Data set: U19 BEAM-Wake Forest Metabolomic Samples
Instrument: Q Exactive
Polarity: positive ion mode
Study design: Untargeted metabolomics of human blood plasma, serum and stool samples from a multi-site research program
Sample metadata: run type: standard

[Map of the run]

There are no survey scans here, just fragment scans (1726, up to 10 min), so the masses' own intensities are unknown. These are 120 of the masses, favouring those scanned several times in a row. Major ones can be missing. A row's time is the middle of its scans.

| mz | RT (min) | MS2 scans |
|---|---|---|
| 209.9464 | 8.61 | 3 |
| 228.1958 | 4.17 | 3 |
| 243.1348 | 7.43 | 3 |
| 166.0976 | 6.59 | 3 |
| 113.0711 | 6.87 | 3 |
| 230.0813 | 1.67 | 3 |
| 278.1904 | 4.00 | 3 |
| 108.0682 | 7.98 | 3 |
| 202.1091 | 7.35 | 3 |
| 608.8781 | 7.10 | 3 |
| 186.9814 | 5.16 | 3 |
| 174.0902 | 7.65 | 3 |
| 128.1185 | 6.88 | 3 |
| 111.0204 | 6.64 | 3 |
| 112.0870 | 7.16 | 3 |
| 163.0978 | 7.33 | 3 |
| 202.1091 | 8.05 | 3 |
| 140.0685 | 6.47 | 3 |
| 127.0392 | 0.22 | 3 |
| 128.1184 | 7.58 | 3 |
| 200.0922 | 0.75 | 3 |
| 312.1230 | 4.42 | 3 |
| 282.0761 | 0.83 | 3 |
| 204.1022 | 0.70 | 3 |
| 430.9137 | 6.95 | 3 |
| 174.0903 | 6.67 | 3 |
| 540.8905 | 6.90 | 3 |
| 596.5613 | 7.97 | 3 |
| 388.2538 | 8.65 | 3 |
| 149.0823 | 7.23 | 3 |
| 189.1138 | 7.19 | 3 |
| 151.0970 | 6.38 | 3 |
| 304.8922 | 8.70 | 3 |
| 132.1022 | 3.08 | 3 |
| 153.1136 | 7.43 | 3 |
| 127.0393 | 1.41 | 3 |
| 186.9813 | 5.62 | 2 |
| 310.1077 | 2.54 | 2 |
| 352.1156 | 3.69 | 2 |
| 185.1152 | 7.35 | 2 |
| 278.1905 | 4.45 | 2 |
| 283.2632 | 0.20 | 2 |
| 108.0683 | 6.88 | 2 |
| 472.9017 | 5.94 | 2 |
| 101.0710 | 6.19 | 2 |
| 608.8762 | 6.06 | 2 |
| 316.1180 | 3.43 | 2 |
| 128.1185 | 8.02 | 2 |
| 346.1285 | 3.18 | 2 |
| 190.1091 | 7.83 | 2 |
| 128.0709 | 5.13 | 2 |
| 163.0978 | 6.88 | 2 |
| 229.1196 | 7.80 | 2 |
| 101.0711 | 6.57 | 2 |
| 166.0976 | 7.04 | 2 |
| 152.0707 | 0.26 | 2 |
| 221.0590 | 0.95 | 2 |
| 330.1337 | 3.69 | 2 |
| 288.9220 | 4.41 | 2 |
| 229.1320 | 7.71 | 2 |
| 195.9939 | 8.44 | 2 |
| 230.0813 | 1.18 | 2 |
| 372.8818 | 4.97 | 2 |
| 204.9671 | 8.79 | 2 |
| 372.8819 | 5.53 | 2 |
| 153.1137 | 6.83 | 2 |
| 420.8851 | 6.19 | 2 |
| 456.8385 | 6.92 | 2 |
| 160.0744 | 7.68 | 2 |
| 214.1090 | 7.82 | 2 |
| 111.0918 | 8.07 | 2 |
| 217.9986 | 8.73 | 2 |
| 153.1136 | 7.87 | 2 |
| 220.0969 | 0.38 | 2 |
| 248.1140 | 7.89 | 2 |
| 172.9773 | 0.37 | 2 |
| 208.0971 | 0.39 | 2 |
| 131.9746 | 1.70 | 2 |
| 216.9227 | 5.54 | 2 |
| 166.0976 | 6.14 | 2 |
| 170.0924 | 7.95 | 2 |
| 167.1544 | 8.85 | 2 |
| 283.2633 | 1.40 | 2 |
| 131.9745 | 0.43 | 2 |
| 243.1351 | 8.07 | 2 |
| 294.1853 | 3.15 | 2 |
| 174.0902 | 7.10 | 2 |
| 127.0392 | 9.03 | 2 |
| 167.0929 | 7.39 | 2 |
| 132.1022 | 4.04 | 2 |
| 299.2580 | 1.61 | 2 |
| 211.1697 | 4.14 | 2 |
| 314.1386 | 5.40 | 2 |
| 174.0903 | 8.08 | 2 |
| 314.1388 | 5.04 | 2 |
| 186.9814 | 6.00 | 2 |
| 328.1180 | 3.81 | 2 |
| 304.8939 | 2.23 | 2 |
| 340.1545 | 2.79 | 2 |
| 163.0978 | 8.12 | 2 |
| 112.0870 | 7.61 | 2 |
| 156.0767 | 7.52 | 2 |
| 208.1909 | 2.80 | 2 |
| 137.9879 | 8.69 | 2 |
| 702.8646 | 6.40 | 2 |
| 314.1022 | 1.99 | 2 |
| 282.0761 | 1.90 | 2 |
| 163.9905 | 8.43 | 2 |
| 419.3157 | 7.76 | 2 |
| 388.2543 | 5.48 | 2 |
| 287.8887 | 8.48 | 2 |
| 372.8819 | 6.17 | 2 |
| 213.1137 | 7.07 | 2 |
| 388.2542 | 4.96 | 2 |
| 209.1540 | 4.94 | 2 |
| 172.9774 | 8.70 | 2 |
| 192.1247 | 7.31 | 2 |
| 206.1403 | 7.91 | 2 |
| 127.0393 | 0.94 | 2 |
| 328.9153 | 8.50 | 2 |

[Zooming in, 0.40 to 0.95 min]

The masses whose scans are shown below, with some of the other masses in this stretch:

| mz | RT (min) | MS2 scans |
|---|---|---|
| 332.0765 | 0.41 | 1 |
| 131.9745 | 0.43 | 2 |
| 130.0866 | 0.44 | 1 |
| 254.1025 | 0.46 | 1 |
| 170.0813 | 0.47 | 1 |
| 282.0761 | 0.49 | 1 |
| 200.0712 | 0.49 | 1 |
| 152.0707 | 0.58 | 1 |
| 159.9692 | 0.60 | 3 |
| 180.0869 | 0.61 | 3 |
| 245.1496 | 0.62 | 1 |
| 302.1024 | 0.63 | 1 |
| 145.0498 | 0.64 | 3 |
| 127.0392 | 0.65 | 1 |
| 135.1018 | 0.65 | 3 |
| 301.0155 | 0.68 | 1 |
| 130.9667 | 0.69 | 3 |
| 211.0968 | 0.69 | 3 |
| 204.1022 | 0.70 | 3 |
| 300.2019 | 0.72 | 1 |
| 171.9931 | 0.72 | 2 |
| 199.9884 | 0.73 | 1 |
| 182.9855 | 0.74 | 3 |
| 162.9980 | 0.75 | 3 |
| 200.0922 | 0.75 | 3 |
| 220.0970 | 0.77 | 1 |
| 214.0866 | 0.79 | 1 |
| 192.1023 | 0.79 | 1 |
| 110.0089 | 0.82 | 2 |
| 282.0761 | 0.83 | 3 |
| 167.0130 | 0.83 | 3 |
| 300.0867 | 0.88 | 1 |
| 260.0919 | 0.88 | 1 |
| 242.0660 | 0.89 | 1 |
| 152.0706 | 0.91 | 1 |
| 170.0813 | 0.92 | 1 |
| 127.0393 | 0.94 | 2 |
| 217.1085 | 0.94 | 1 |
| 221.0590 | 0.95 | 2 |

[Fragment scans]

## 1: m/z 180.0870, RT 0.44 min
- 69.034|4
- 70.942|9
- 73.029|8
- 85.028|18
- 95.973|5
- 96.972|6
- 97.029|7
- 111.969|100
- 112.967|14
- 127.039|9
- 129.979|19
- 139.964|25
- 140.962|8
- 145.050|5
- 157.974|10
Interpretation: Tentative composition C6H14NO5+. A better scan would help confirm this. Some main peaks are unassigned, so the spectrum may be mixed.

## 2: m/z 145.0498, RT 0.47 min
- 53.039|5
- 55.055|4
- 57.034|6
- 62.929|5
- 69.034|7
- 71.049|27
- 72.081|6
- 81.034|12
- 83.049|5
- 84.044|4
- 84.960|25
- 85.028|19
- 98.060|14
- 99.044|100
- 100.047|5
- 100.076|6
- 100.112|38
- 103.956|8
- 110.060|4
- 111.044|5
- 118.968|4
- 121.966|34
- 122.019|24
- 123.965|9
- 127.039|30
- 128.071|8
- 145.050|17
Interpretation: The ion is C6H9O4+. (p = 1.00).
Annotated peaks:
- m/z 53.039 C4H5+
- m/z 55.055 C4H7+
- m/z 57.034 C3H5O+
- m/z 69.034 C4H5O+
- m/z 71.049 C4H7O+
- m/z 81.034 C5H5O+
- m/z 83.049 C5H7O+
- m/z 85.028 C4H5O2+
- m/z 99.044 C5H7O2+
- m/z 127.039 C6H7O3+
- m/z 145.050 C6H9O4+ precursor

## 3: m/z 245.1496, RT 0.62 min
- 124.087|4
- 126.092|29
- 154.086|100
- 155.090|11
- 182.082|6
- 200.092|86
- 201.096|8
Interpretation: The ion is C11H21N2O4+. (p = 0.99).
Annotated peaks:
- m/z 126.092 C7H12NO+
- m/z 154.086 C8H12NO2+
- m/z 182.082 C9H12NO3+
- m/z 200.092 C9H14NO4+

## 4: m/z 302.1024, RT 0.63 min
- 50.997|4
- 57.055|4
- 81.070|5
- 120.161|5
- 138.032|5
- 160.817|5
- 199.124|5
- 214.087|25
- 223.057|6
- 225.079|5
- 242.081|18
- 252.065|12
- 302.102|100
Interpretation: Tentative composition C16H16NO5+. (p = 0.81).
Annotated peaks:
- m/z 81.070 C6H9+
- m/z 214.087 C13H12NO2+
- m/z 225.079 C14H11NO2+•
- m/z 242.081 C14H12NO3+
- m/z 252.065 C15H10NO3+
- m/z 302.102 C16H16NO5+ precursor

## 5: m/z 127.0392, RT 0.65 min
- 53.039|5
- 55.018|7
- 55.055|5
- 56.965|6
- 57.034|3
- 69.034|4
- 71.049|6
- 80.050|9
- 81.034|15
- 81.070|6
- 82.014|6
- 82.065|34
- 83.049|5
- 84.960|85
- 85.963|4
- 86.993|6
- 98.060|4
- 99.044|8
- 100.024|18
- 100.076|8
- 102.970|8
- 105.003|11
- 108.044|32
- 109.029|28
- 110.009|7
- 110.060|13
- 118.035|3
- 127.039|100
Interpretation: The ion is C6H7O3+. A better scan would help confirm this. Some main peaks are unassigned, so the spectrum may be mixed.

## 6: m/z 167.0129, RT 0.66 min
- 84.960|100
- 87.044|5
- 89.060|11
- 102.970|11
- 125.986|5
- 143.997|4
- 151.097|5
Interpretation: Likely inorganic or metal-containing ion. (p = 0.80)

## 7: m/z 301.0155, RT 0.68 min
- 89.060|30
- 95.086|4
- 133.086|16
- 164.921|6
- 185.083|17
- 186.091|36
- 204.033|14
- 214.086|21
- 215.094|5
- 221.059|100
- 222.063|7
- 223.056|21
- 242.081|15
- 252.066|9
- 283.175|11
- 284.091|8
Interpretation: Precursor loses SO3 to 221.059. By mass alone: 89.060 C4H9O2+. Often a marker: 89.060 (polyethylene glycol unit); isomers are possible. Ranked ion formulas (unconfirmed): C10H10ClN4O3S+, score 0.18.

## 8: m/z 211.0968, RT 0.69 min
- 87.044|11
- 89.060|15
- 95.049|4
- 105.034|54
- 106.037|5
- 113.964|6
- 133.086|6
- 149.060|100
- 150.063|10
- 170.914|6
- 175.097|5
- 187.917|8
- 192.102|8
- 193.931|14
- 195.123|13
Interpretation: [M+H]+ of C11H14O4; a weak lead is 2-(2-Hydroxyethoxy)ethyl benzoate, O=C(OCCOCCO)c1ccccc1 or something close to it. (p = 0.52).
Ranked candidates for C11H14O4 [M+H]+:
- 2-(2-Hydroxyethoxy)ethyl benzoate, O=C(OCCOCCO)c1ccccc1, p=43%
- other, p=57%
Annotated peaks:
- m/z 87.044 C4H7O2+
- m/z 89.060 C4H9O2+
- m/z 95.049 C6H7O+
- m/z 105.034 C7H5O+
- m/z 149.060 C9H9O2+

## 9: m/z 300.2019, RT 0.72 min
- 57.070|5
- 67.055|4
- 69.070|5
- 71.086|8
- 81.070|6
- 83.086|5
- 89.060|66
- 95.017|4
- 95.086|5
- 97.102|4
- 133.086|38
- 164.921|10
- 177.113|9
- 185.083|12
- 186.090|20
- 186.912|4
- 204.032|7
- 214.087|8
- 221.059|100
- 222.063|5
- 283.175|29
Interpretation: The ion is C12H30NO7+.

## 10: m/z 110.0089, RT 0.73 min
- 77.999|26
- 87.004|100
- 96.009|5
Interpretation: Likely magnesium adduct ion: MgC3H4NO2+. (p = 0.94)

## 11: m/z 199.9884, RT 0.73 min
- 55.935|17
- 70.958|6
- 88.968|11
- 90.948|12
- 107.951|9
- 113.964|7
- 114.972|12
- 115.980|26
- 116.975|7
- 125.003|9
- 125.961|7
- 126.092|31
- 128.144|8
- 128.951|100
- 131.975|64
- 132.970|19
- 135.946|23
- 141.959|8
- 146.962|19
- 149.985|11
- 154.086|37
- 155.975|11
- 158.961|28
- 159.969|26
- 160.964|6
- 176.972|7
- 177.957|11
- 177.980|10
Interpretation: Likely inorganic or metal-containing ion. (p = 0.80)

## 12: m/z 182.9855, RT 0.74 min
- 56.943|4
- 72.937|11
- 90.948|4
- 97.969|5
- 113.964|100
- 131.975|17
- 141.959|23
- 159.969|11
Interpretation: Likely inorganic or metal-containing ion. (p = 0.80)

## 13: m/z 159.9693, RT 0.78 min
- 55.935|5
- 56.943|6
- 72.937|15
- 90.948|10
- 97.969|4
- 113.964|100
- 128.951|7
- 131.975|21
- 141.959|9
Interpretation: Likely inorganic or metal-containing ion. (p = 0.80)

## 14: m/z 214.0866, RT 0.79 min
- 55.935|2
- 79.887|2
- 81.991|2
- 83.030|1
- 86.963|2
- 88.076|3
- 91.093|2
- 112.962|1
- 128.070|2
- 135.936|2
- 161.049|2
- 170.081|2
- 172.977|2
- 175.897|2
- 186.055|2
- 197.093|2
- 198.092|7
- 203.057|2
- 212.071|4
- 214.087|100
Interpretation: Tentative composition C13H12NO2+.

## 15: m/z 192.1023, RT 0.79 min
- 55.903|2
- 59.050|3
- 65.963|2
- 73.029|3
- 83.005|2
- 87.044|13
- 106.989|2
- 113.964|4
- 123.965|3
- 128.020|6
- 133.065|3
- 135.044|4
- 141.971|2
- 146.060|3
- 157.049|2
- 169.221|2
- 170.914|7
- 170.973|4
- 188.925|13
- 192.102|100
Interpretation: The ion is C11H14NO2+. May be an in-source fragment.

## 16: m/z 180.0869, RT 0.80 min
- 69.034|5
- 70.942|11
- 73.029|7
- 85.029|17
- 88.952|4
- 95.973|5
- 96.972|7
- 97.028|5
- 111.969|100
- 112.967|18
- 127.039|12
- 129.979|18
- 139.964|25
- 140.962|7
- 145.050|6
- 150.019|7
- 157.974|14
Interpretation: Tentative composition C6H14NO5+. A better scan would help confirm this. Some main peaks are unassigned, so the spectrum may be mixed.

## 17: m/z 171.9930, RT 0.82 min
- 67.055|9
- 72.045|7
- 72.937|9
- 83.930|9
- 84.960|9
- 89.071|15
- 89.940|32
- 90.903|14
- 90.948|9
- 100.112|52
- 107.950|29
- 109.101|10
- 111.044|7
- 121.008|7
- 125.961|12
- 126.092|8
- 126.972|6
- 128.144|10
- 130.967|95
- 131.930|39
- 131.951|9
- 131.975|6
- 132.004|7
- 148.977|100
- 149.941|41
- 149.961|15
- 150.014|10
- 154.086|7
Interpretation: Likely inorganic or metal-containing ion. (p = 0.80)

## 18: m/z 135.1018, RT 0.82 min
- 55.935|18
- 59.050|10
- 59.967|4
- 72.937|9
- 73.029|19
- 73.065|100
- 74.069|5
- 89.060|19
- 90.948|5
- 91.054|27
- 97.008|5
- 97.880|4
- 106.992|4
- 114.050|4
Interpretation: Tentatively 2-(2-Ethoxyethoxy)ethanol, CCOCCOCCO (C6H14O3, [M+H]+). (p = 0.51). Likely class: Organooxygen compounds.
Ranked candidates for C6H14O3 [M+H]+:
- 2-(2-Ethoxyethoxy)ethanol, CCOCCOCCO, p=51%
- other, p=49%
Annotated peaks:
- m/z 59.050 C3H7O+
- m/z 73.029 C3H5O2+
- m/z 73.065 C4H9O+
- m/z 89.060 C4H9O2+

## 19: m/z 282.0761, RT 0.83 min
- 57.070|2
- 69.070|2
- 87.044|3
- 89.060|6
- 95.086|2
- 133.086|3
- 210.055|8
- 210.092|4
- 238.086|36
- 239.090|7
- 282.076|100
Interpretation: Tentative composition C16H12NO4+. (p = 0.63).
Annotated peaks:
- m/z 210.055 C13H8NO2+
- m/z 210.092 C14H12NO+
- m/z 238.086 C15H12NO2+
- m/z 282.076 C16H12NO4+ precursor

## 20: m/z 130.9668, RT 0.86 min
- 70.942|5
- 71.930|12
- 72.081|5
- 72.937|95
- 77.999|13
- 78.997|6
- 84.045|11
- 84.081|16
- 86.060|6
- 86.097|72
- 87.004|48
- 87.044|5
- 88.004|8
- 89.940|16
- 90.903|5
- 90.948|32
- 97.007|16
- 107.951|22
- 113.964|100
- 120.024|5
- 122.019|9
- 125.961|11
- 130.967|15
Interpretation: Likely iron adduct ion: FeC2H5NO2+. (p = 0.97)

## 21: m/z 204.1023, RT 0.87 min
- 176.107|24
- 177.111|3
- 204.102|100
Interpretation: Tentative composition C12H14NO2+. (p = 0.87).
Annotated peaks:
- m/z 176.107 C11H14NO+
- m/z 204.102 C12H14NO2+ precursor

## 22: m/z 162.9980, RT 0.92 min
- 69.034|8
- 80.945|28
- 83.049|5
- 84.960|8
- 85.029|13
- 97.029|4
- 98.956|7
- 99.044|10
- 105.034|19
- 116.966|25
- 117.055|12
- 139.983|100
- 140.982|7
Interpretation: Likely inorganic or metal-containing ion. (p = 0.80)

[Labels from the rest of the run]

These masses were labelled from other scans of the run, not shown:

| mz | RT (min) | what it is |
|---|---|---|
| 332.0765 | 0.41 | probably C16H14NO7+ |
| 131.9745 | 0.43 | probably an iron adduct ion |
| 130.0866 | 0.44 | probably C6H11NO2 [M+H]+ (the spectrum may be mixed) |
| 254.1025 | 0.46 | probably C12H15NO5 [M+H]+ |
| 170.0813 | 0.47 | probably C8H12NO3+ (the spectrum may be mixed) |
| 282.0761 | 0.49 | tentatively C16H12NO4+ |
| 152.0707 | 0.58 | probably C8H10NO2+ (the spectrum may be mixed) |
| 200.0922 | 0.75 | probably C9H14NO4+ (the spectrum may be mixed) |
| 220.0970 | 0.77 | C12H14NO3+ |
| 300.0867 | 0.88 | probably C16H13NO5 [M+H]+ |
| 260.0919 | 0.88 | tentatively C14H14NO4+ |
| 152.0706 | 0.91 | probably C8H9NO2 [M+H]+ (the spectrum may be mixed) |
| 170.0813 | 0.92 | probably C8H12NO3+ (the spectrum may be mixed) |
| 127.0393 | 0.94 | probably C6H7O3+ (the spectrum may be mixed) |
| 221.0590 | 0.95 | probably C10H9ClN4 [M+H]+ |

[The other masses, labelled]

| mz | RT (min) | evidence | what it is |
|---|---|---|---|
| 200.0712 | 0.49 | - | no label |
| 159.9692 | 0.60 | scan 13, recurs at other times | probably an inorganic or metal-containing ion (perhaps background, or a peak's tail) |
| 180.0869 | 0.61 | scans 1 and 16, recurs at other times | tentatively C6H14NO5+ (the spectrum may be mixed) (perhaps background, or a peak's tail) |
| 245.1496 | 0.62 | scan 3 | C11H21N2O4+ |
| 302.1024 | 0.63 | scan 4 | tentatively C16H16NO5+ |
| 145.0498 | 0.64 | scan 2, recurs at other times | C6H9O4+ (perhaps background, or a peak's tail) |
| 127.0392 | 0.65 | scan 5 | probably C6H7O3+ (the spectrum may be mixed) |
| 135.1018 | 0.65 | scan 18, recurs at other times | tentatively 2-(2-Ethoxyethoxy)ethanol, C6H14O3 [M+H]+, usually a lab contaminant (perhaps background, or a peak's tail) |
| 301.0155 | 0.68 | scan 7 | no label |
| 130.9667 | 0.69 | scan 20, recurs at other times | probably an iron adduct ion (perhaps background, or a peak's tail) |
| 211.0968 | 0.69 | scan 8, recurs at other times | tentatively 2-(2-Hydroxyethoxy)ethyl benzoate or an isomer, C11H14O4 [M+H]+, usually a lab contaminant (perhaps background, or a peak's tail) |
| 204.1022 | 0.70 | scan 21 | tentatively C12H14NO2+ |
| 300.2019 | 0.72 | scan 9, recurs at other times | probably C12H30NO7+ (perhaps background, or a peak's tail) |
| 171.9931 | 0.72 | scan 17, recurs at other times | probably an inorganic or metal-containing ion (perhaps background, or a peak's tail) |
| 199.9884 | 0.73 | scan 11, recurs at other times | probably an inorganic or metal-containing ion (perhaps background, or a peak's tail) |
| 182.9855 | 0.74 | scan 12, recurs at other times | probably an inorganic or metal-containing ion (perhaps background, or a peak's tail) |
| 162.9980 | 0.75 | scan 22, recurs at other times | probably an inorganic or metal-containing ion (perhaps background, or a peak's tail) |
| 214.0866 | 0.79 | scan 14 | tentatively C13H12NO2+ |
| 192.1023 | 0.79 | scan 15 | probably C11H14NO2+ |
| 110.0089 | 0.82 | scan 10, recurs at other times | probably a magnesium adduct ion (perhaps background, or a peak's tail) |
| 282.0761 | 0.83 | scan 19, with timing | probably [M+H-H2O]+ of the molecule that gives 300.0867 (C16H13NO5) |
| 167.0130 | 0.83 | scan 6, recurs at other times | probably an inorganic or metal-containing ion (perhaps background, or a peak's tail) |
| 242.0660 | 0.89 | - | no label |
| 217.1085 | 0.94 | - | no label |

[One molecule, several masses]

- At 0.88 min, 2 masses probably come from one molecule, C16H13NO5: 300.0867 [M+H]+ and 282.0761 [M+H-H2O]+.